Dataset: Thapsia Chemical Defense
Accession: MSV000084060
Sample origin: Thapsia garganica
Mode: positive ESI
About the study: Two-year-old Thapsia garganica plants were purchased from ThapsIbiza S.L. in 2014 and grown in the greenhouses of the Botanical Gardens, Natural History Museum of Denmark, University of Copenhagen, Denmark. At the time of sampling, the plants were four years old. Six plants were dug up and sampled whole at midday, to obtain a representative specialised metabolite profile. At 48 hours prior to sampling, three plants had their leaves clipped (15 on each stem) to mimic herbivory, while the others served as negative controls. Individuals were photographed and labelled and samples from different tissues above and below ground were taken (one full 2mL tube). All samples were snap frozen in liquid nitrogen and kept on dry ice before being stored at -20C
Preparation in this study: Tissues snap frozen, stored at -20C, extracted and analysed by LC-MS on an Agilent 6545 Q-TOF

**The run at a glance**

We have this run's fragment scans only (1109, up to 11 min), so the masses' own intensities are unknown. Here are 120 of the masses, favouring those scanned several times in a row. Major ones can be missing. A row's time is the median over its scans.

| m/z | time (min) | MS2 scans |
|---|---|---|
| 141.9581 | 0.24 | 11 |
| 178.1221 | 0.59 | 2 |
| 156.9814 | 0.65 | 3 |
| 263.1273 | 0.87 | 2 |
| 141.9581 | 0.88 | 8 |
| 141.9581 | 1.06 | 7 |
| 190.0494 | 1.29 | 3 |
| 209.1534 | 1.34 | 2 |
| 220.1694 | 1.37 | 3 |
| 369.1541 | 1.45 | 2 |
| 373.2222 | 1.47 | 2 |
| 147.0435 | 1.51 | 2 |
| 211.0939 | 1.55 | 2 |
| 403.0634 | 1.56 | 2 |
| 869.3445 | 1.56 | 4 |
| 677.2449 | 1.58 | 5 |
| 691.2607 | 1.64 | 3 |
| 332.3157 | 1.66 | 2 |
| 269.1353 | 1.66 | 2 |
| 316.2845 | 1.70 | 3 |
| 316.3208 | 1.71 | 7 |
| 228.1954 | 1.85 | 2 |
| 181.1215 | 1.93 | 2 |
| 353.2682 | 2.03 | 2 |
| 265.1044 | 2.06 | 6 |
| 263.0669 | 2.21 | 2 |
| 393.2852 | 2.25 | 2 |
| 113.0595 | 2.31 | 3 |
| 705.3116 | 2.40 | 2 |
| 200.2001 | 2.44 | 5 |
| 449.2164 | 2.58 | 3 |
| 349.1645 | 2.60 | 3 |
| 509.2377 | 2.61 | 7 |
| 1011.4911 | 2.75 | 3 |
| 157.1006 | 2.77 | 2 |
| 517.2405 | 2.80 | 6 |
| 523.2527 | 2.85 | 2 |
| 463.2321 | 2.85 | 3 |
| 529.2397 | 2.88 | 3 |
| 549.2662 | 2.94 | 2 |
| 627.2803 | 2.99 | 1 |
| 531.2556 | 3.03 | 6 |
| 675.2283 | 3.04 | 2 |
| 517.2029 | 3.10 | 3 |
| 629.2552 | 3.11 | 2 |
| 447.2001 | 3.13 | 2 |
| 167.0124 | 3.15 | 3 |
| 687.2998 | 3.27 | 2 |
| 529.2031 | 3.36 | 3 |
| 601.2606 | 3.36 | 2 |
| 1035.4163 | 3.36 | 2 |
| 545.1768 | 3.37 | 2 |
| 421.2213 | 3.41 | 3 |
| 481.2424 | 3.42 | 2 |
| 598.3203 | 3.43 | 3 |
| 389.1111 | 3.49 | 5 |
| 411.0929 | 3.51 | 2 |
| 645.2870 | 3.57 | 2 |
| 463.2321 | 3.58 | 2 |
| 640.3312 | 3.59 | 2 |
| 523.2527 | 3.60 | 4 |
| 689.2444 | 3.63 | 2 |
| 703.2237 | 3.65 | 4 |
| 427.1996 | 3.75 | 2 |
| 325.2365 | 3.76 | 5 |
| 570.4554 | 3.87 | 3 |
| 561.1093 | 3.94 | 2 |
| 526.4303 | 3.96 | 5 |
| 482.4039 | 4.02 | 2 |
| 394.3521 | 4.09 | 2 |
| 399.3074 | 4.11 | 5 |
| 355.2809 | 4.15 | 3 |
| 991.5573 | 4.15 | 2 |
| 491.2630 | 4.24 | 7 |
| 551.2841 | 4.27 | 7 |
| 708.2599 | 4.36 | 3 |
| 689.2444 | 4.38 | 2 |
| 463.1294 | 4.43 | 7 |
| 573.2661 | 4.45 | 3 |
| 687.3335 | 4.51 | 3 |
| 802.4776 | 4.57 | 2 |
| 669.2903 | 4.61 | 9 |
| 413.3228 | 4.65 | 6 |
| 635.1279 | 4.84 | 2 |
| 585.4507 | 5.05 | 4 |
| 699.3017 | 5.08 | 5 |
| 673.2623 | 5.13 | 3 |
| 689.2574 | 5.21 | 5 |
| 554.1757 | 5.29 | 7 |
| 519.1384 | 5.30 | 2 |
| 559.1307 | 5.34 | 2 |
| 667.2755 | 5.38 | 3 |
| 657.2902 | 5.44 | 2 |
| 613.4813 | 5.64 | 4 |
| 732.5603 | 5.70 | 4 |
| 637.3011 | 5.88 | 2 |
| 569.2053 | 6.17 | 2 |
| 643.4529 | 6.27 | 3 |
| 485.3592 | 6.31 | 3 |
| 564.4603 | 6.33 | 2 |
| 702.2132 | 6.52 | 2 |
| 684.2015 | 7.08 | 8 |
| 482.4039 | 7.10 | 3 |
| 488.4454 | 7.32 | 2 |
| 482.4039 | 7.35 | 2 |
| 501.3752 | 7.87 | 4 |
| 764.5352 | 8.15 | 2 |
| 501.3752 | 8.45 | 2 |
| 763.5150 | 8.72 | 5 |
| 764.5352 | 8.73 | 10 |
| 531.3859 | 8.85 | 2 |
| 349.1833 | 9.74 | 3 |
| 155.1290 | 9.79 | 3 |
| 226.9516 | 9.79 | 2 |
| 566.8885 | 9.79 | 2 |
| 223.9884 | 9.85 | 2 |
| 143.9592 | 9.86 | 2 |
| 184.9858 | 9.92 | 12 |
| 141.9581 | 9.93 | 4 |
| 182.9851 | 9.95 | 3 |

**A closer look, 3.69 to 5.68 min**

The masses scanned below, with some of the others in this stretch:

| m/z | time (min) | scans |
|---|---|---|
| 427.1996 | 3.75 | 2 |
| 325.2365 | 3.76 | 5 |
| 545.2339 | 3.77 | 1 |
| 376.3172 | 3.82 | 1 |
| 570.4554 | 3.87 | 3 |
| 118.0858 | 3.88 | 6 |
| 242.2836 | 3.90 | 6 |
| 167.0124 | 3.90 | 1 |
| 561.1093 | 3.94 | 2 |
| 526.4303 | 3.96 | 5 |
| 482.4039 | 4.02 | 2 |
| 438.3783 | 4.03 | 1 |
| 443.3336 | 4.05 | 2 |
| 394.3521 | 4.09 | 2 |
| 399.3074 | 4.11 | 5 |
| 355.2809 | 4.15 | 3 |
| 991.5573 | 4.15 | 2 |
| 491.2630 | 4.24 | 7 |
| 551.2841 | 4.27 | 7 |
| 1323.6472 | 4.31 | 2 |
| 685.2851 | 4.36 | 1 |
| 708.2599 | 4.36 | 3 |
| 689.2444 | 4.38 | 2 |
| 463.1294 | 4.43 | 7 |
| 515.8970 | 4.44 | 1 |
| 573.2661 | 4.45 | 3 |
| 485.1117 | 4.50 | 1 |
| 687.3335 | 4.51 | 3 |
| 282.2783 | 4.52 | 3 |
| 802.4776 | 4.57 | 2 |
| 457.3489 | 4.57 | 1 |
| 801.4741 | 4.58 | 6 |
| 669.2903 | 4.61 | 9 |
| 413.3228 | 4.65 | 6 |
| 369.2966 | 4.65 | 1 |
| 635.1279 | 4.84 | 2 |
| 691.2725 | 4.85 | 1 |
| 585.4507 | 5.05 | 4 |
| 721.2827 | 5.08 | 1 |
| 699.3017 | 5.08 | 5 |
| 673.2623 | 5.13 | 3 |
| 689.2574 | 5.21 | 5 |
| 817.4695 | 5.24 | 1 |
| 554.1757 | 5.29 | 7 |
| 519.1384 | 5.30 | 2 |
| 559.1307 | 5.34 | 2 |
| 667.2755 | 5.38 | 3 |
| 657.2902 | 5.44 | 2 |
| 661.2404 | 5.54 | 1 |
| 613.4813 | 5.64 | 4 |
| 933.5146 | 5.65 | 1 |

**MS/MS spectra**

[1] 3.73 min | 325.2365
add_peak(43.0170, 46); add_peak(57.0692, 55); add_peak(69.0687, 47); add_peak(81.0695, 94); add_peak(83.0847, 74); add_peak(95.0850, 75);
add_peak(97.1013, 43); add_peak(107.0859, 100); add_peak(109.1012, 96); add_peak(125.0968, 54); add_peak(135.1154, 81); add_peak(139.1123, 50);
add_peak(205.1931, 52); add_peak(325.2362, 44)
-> Ion formula probably C19H33O4+.
Peak assignments:
  43.0170 C2H3O+
  57.0692 C4H9+
  69.0687 C5H9+
  81.0695 C6H9+
  83.0847 C6H11+
  95.0850 C7H11+
  97.1013 C7H13+
  107.0859 C8H11+
  109.1012 C8H13+
  125.0968 C8H13O+
  135.1154 C10H15+
  139.1123 C9H15O+
  205.1931 C15H25+
  325.2362 C19H33O4+ (precursor)

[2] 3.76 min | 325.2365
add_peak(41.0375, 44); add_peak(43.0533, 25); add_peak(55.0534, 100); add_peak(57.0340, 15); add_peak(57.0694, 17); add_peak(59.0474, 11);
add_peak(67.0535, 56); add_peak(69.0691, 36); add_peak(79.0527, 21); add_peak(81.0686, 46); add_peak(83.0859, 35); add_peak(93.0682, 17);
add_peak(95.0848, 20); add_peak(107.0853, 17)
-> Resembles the [M+H-H2O]+ spectrum of Prostaglandin H1 (CCCCCC(O)C=CC1C2CC(OO2)C1CCCCCCC(=O)O, m/z 337.2373); the precursor differs by -C. (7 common, 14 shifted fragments) That gives C19H33O4+. The scaffold is a hypothesis.
Peak assignments:
  43.0533 C3H7+
  55.0534 C4H7+
  57.0694 C4H9+
  67.0535 C5H7+
  69.0691 C5H9+
  81.0686 C6H9+
  83.0859 C6H11+
  95.0848 C7H11+
  107.0853 C8H11+

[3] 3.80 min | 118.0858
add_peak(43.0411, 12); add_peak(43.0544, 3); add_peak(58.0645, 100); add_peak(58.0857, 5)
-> Ion formula C5H12NO2+; adduct and structure open.
Peak assignments:
  58.0645 C3H8N+ loss of C2H4O2

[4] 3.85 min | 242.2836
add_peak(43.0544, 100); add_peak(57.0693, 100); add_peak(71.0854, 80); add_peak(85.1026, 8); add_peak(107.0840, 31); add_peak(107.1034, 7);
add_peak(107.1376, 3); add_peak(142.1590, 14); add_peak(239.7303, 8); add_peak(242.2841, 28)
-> Ion formula C16H36N+; adduct and structure open.
Peak assignments:
  43.0544 C3H7+
  57.0693 C4H9+
  71.0854 C5H11+
  142.1590 C9H20N+
  242.2841 C16H36N+ (precursor)

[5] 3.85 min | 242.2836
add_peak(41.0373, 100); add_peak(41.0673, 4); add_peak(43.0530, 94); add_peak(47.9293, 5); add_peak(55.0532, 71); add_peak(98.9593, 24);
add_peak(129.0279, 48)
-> Ion formula C16H36N+; adduct and structure open.
Peak assignments:
  41.0373 C3H5+
  43.0530 C3H7+
  55.0532 C4H7+

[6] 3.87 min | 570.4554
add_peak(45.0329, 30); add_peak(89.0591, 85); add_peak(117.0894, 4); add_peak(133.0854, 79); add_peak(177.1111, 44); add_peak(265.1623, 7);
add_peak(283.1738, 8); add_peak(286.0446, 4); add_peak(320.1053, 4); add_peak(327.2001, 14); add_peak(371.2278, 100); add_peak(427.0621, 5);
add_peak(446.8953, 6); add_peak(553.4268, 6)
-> Likely formula C29H60O9 ([M+NH4]+, ion C29H64NO9+).
Structure candidates for C29H60O9 [M+NH4]+, most likely first:
  CCCCCCCCCCCC(C)OCCOCCOCCOCCOCCOCCOCCOCCO 23%
  CCCCCCCCCCCCCOCCOCCOCCOCCOCCOCCOCCOCCO 6%
  CCCCCCC(CCCCCC)OCCOCCOCCOCCOCCOCCOCCOCCO (in silico) 3%
  none of these 68%
Peak assignments:
  45.0329 C2H5O+
  89.0591 C4H9O2+
  133.0854 C6H13O3+
  177.1111 C8H17O4+
  265.1623 C12H25O6+
  283.1738 C12H27O7+
  327.2001 C14H31O8+
  371.2278 C16H35O9+
  553.4268 C29H61O9+ loss of NH3

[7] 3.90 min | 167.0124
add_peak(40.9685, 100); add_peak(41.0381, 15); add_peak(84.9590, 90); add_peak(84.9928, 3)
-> Likely inorganic or metal-containing ion.

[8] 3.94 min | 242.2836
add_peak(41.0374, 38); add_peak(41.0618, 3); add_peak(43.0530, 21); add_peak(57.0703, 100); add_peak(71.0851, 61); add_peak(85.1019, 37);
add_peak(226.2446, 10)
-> Ion formula C16H36N+; adduct and structure open. Likely class: Organonitrogen compounds.
Peak assignments:
  41.0374 C3H5+
  43.0530 C3H7+
  57.0703 C4H9+
  71.0851 C5H11+
  85.1019 C6H13+

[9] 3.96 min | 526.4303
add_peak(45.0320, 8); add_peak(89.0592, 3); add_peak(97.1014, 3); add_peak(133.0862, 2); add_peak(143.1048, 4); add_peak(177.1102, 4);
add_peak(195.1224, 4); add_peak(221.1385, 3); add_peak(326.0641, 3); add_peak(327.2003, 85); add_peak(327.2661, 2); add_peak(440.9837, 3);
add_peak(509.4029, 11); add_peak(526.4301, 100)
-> Ion formula probably C27H60NO8+.
Structure candidates for C27H56O8 [M+NH4]+, most likely first:
  CCCCCCCCCCCC(C)OCCOCCOCCOCCOCCOCCOCCO (in silico) 6%
  CCCCCCCCCCCCCOCCOCCOCCOCCOCCOCCOCCO 5%
  CCCCC(CCCC)(CCCC)OCCOCCOCCOCCOCCOCCOCCO 4%
  none of these 85%
Peak assignments:
  195.1224 C8H19O5+
  327.2003 C14H31O8+
  509.4029 C27H57O8+ loss of NH3
  526.4301 C27H60NO8+ (precursor)

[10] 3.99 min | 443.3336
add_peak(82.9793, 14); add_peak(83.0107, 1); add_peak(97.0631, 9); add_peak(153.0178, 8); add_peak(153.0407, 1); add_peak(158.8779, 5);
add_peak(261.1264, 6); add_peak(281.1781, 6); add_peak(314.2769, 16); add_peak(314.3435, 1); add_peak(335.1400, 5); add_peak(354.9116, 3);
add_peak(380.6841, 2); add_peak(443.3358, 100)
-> Ion formula C23H48NaO6+; adduct and structure open. Another ion of the same compound would help confirm this.

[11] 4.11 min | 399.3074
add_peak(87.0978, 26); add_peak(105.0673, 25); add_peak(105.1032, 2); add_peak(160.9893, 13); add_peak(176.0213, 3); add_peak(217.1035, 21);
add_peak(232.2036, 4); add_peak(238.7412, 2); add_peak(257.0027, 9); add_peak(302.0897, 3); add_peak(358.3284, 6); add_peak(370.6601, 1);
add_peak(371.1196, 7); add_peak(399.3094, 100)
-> Ion formula probably C21H44NaO5+. Another ion of the same compound would help confirm this.

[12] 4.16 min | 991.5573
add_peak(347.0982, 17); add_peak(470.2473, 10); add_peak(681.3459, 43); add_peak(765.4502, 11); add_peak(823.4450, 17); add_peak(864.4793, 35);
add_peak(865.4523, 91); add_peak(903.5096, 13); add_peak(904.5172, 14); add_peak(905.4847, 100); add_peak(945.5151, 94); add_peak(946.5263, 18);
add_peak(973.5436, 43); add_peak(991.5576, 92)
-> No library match. Formula: undetermined. Neutral losses: H2O to 973.5436, C2H6O to 945.5151.

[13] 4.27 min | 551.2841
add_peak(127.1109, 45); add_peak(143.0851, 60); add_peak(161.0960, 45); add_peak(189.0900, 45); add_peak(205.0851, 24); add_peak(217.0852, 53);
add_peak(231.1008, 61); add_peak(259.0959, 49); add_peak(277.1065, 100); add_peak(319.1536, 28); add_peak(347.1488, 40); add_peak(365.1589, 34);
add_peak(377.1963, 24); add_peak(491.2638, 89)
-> Ion formula probably C29H43O10+.
Peak assignments:
  127.1109 C8H15O+
  143.0851 C11H11+
  161.0960 C11H13O+
  189.0900 C12H13O2+
  205.0851 C12H13O3+
  217.0852 C13H13O3+
  231.1008 C14H15O3+
  259.0959 C15H15O4+
  277.1065 C15H17O5+
  319.1536 C18H23O5+
  347.1488 C19H23O6+
  365.1589 C19H25O7+
  377.1963 C21H29O6+
  491.2638 C27H39O8+ loss of C2H4O2

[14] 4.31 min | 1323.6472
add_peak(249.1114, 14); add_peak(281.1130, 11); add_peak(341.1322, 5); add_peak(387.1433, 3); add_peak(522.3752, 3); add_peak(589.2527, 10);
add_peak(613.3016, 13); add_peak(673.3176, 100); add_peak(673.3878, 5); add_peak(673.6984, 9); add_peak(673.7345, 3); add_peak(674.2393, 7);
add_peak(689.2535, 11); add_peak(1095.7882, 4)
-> Ion formula probably C68H100NaO24+. Some main peaks are unassigned, so the spectrum may be mixed.

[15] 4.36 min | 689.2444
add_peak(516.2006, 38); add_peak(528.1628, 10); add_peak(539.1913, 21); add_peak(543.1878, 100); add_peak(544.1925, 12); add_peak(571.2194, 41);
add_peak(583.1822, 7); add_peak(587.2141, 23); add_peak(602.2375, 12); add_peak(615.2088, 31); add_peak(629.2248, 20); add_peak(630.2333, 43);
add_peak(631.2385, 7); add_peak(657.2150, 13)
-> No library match. Candidate ion formulas, none certain: C34H41O15+, score 0.44. Neutral losses: CH4O to 657.2150, C2H4O2 to 629.2248, C6H10O4 to 543.1878.

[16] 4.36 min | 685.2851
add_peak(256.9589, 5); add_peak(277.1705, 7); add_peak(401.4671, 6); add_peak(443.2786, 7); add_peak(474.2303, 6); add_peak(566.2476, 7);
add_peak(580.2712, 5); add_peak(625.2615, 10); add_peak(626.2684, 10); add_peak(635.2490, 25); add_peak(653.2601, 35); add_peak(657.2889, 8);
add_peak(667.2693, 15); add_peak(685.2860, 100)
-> Ion formula probably C37H41N4O9+. A better scan would help confirm this.
Peak assignments:
  277.1705 C19H21N2+
  566.2476 C30H36N3O8+
  580.2712 C36H38NO6+
  625.2615 C35H37N4O7+ loss of C2H4O2
  635.2490 C36H35N4O7+
  653.2601 C36H37N4O8+ loss of CH4O
  657.2889 C36H41N4O8+ loss of CO
  667.2693 C37H39N4O8+ loss of H2O
  685.2860 C37H41N4O9+ (precursor)

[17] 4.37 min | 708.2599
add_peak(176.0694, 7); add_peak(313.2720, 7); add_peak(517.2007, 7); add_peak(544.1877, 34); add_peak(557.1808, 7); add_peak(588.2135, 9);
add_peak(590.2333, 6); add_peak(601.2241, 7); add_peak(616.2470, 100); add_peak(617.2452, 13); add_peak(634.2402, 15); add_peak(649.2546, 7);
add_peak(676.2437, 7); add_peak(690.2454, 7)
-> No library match. Candidate ion formulas, none certain: C32H42N3O15+, score 0.12.

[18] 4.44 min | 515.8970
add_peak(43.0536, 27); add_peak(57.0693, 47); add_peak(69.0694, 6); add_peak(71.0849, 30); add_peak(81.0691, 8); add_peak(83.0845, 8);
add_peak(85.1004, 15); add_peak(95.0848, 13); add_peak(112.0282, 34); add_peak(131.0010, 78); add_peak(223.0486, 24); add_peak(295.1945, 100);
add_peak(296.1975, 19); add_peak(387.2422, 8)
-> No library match. Formula: undetermined. Fragments with one fitting formula: 95.0848 C7H11+, 85.1004 C6H13+, 83.0845 C6H11+, 81.0691 C6H9+, 71.0849 C5H11+, 69.0694 C5H9+, 57.0693 C4H9+, 43.0536 C3H7+.

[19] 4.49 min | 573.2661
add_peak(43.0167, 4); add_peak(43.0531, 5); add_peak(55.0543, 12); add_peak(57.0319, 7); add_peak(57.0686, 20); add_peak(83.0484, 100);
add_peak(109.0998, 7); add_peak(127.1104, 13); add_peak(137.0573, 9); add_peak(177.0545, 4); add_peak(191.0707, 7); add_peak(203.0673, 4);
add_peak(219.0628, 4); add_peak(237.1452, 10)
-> [M+Na]+ of C29H42O10, probably Neohelmanthicin B, CC=C(C)C(=O)OC(c1cc(OC)c2c(c1)OCO2)C(C)OC(=O)C(C)(O)C(C)OC(=O)CCCCCCC.
Structure candidates for C29H42O10 [M+Na]+, most likely first:
  Neohelmanthicin B, CC=C(C)C(=O)OC(c1cc(OC)c2c(c1)OCO2)C(C)OC(=O)C(C)(O)C(C)OC(=O)CCCCCCC 75%
  none of these 25%
Peak assignments:
  43.0167 C2H3O+
  43.0531 C3H7+
  55.0543 C4H7+
  57.0686 C4H9+
  83.0484 C5H7O+ from *C(=O)C(C)=CC
  109.0998 C8H13+
  127.1104 C8H15O+ from *C(=O)CCCCCCC
  137.0573 C6H10NaO2+
  177.0545 C10H9O3+
  191.0707 C11H11O3+
  219.0628 C10H12NaO4+
  237.1452 C12H22NaO3+

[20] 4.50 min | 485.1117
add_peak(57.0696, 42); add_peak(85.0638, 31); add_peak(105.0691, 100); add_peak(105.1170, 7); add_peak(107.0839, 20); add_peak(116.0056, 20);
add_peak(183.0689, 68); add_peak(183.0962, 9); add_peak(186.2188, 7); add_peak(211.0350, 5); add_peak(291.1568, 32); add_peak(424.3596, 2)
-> Ion formula probably C23H21F3N2NaO3S+. Another ion of the same compound would help confirm this.
Peak assignments:
  57.0696 C4H9+
  85.0638 C5H9O+
  105.0691 C8H9+
  183.0689 C7H10F2N2Na+

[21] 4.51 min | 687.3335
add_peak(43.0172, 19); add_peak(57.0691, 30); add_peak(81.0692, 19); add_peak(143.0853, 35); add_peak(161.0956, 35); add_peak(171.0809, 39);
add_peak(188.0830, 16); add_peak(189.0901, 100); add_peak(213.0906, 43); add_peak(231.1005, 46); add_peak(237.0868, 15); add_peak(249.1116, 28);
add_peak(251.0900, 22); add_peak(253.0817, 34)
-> Ion formula probably C35H52NaO12+. A better scan would help confirm this.
Peak assignments:
  43.0172 C2H3O+
  57.0691 C4H9+
  81.0692 C6H9+
  143.0853 C11H11+
  161.0956 C11H13O+
  171.0809 C12H11O+
  188.0830 C12H12O2+•
  189.0901 C12H13O2+
  213.0906 C14H13O2+
  231.1005 C14H15O3+
  237.0868 C14H14NaO2+
  249.1116 C14H17O4+
  253.0817 C14H14NaO3+

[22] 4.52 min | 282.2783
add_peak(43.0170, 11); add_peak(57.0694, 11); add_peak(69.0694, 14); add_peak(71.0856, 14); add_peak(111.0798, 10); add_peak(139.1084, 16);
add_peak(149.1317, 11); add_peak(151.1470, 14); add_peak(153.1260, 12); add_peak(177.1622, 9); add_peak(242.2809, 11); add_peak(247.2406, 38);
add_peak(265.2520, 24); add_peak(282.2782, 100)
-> A weak lead: FA 18:1 amide, C18H35NO, [M+H]+.
Peak assignments:
  43.0170 C2H3O+
  57.0694 C4H9+
  69.0694 C5H9+
  71.0856 C5H11+
  111.0798 C7H11O+
  149.1317 C11H17+
  151.1470 C11H19+
  153.1260 C10H17O+
  247.2406 C18H31+ loss of H2O + NH3
  265.2520 C18H33O+ loss of NH3
  282.2782 C18H36NO+ (precursor)

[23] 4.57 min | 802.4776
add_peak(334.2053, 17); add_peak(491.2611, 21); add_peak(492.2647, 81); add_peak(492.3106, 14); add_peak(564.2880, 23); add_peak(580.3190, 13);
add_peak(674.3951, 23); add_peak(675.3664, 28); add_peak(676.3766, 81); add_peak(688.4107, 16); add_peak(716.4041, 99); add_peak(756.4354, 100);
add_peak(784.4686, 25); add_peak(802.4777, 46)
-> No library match. Formula: undetermined. Neutral losses: H2O to 784.4686, C2H6O to 756.4354.

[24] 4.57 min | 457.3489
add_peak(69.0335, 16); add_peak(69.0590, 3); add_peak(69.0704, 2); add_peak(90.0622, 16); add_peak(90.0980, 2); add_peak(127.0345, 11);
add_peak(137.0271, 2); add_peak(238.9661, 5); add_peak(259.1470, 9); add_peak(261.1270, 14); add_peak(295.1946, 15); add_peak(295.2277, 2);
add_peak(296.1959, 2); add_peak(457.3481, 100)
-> Ion formula probably C24H50NaO6+. Another ion of the same compound would help confirm this.

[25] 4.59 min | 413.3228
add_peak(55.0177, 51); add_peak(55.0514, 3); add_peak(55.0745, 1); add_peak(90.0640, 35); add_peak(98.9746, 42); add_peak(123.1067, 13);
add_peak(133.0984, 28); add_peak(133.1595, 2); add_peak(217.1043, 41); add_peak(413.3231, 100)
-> Likely formula C22H46O5 ([M+Na]+, ion C22H46NaO5+). A better scan would help confirm this.
Structure candidates for C22H46O5 [M+Na]+, most likely first:
  2-[2-[2-(2-tetradecoxyethoxy)ethoxy]ethoxy]ethanol, CCCCCCCCCCCCCCOCCOCCOCCOCCO 30%
  none of these 70%
Peak assignments:
  55.0177 C3H3O+
  217.1043 C8H18NaO5+
  413.3231 C22H46NaO5+ (precursor)

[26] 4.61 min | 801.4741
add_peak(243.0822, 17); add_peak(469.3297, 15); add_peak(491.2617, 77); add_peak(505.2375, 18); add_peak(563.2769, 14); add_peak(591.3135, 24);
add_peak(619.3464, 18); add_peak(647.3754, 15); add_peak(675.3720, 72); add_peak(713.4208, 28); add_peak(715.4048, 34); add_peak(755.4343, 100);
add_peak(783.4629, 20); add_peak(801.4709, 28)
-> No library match. Formula: undetermined. Neutral losses: H2O to 783.4629, C2H6O to 755.4343.

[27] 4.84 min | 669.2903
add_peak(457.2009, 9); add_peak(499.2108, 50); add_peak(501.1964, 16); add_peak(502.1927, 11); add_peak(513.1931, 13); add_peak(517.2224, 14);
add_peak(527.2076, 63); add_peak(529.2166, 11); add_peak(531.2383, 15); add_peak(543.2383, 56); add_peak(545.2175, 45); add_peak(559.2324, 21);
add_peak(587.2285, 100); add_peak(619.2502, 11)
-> Likely formula C37H40N4O8 ([M+H]+, ion C37H41N4O8+).
Peak assignments:
  499.2108 C31H31O6+
  501.1964 C24H29N4O8+
  502.1927 C28H28N3O6+
  529.2166 C32H33O7+
  545.2175 C32H33O8+
  587.2285 C35H31N4O5+
  619.2502 C36H35N4O6+

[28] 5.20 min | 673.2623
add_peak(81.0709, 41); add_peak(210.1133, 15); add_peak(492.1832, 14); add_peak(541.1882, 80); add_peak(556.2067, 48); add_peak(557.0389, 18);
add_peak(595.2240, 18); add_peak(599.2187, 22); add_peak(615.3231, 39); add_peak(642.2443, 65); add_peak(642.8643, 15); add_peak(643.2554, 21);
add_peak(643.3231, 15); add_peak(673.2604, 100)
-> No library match. Formula: undetermined.

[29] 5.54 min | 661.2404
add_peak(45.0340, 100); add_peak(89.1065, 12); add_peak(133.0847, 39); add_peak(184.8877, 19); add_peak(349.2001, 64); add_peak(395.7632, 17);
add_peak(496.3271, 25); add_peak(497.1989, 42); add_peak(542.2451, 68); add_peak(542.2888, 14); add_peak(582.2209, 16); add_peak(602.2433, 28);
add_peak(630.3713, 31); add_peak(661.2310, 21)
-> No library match. Formula: undetermined. Fragments with one fitting formula: 89.1065 C4H13N2+, 45.0340 C2H5O+.

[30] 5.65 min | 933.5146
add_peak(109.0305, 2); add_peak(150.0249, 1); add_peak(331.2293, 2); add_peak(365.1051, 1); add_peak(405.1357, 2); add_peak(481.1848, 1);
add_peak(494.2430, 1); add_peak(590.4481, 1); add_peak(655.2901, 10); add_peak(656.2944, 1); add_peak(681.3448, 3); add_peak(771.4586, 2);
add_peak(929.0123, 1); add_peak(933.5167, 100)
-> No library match. Formula: undetermined. Neutral losses: C6H10O5 to 771.4586.

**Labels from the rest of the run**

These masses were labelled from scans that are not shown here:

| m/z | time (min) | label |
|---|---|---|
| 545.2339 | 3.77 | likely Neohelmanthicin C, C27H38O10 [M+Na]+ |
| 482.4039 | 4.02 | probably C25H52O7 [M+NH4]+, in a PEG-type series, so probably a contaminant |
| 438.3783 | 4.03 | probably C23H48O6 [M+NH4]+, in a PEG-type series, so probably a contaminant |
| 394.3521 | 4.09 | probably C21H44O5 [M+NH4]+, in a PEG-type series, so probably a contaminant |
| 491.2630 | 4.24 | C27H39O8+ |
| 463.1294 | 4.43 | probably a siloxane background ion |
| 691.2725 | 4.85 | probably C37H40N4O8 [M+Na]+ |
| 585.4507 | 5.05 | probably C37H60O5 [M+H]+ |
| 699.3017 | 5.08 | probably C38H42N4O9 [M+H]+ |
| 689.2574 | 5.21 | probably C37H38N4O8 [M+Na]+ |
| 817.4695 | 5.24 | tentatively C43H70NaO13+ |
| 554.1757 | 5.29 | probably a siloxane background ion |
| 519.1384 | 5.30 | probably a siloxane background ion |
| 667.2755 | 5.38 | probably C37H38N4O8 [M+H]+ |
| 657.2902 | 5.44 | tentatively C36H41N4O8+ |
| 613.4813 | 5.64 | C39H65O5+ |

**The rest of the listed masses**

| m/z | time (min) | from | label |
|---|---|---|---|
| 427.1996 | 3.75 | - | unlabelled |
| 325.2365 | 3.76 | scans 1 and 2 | tentatively C19H33O4+ |
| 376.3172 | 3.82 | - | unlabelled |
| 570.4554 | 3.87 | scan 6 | probably C29H60O9 [M+NH4]+, in a PEG-type series, so probably a contaminant |
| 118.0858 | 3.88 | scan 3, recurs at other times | C5H12NO2+ (perhaps background, or a peak's tail) |
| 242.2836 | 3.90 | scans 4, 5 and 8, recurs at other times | C16H36N+ (perhaps background, or a peak's tail) |
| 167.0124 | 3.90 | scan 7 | probably an inorganic or metal-containing ion |
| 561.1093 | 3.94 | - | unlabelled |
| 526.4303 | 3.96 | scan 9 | tentatively C27H60NO8+, in a PEG-type series, so probably a contaminant |
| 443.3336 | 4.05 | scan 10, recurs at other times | probably C23H48NaO6+ (perhaps background, or a peak's tail) |
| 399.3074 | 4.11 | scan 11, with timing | probably [M+Na]+ of the molecule that gives 394.3521 (C21H44O5), in a PEG-type series, so probably a contaminant |
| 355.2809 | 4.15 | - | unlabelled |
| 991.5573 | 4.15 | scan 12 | unlabelled |
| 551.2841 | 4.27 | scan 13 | tentatively C29H43O10+ |
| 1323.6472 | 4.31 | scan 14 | tentatively C68H100NaO24+ (the spectrum may be mixed) |
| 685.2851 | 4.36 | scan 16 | tentatively C37H41N4O9+ |
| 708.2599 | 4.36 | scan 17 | unlabelled |
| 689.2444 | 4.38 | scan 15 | unlabelled |
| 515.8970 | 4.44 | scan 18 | unlabelled |
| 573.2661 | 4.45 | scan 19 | likely Neohelmanthicin B, C29H42O10 [M+Na]+ |
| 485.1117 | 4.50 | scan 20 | tentatively C23H21F3N2NaO3S+ |
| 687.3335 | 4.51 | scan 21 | tentatively C35H52NaO12+ |
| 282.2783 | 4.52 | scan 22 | tentatively FA 18:1 amide, C18H35NO [M+H]+, usually a lab contaminant |
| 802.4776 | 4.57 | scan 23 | unlabelled |
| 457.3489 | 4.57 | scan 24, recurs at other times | tentatively C24H50NaO6+ (perhaps background, or a peak's tail) |
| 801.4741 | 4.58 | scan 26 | unlabelled |
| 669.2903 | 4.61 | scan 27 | probably C37H40N4O8 [M+H]+ |
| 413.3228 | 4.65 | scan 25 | probably C22H46O5 [M+Na]+ |
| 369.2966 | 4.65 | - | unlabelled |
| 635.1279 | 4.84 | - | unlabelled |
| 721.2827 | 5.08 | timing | probably [M+Na]+ of the molecule that gives 699.3017 (C38H42N4O9) |
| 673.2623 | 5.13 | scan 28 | unlabelled |
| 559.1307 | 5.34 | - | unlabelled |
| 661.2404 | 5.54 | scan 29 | unlabelled |
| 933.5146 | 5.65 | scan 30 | unlabelled |

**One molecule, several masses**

- At 4.09 min, 2 masses probably come from one molecule, C21H44O5, in a PEG-type series, so probably a contaminant: 394.3521 [M+NH4]+ and 399.3074 [M+Na]+.
- At 5.08 min, 2 masses probably come from one molecule, C38H42N4O9: 699.3017 [M+H]+ and 721.2827 [M+Na]+.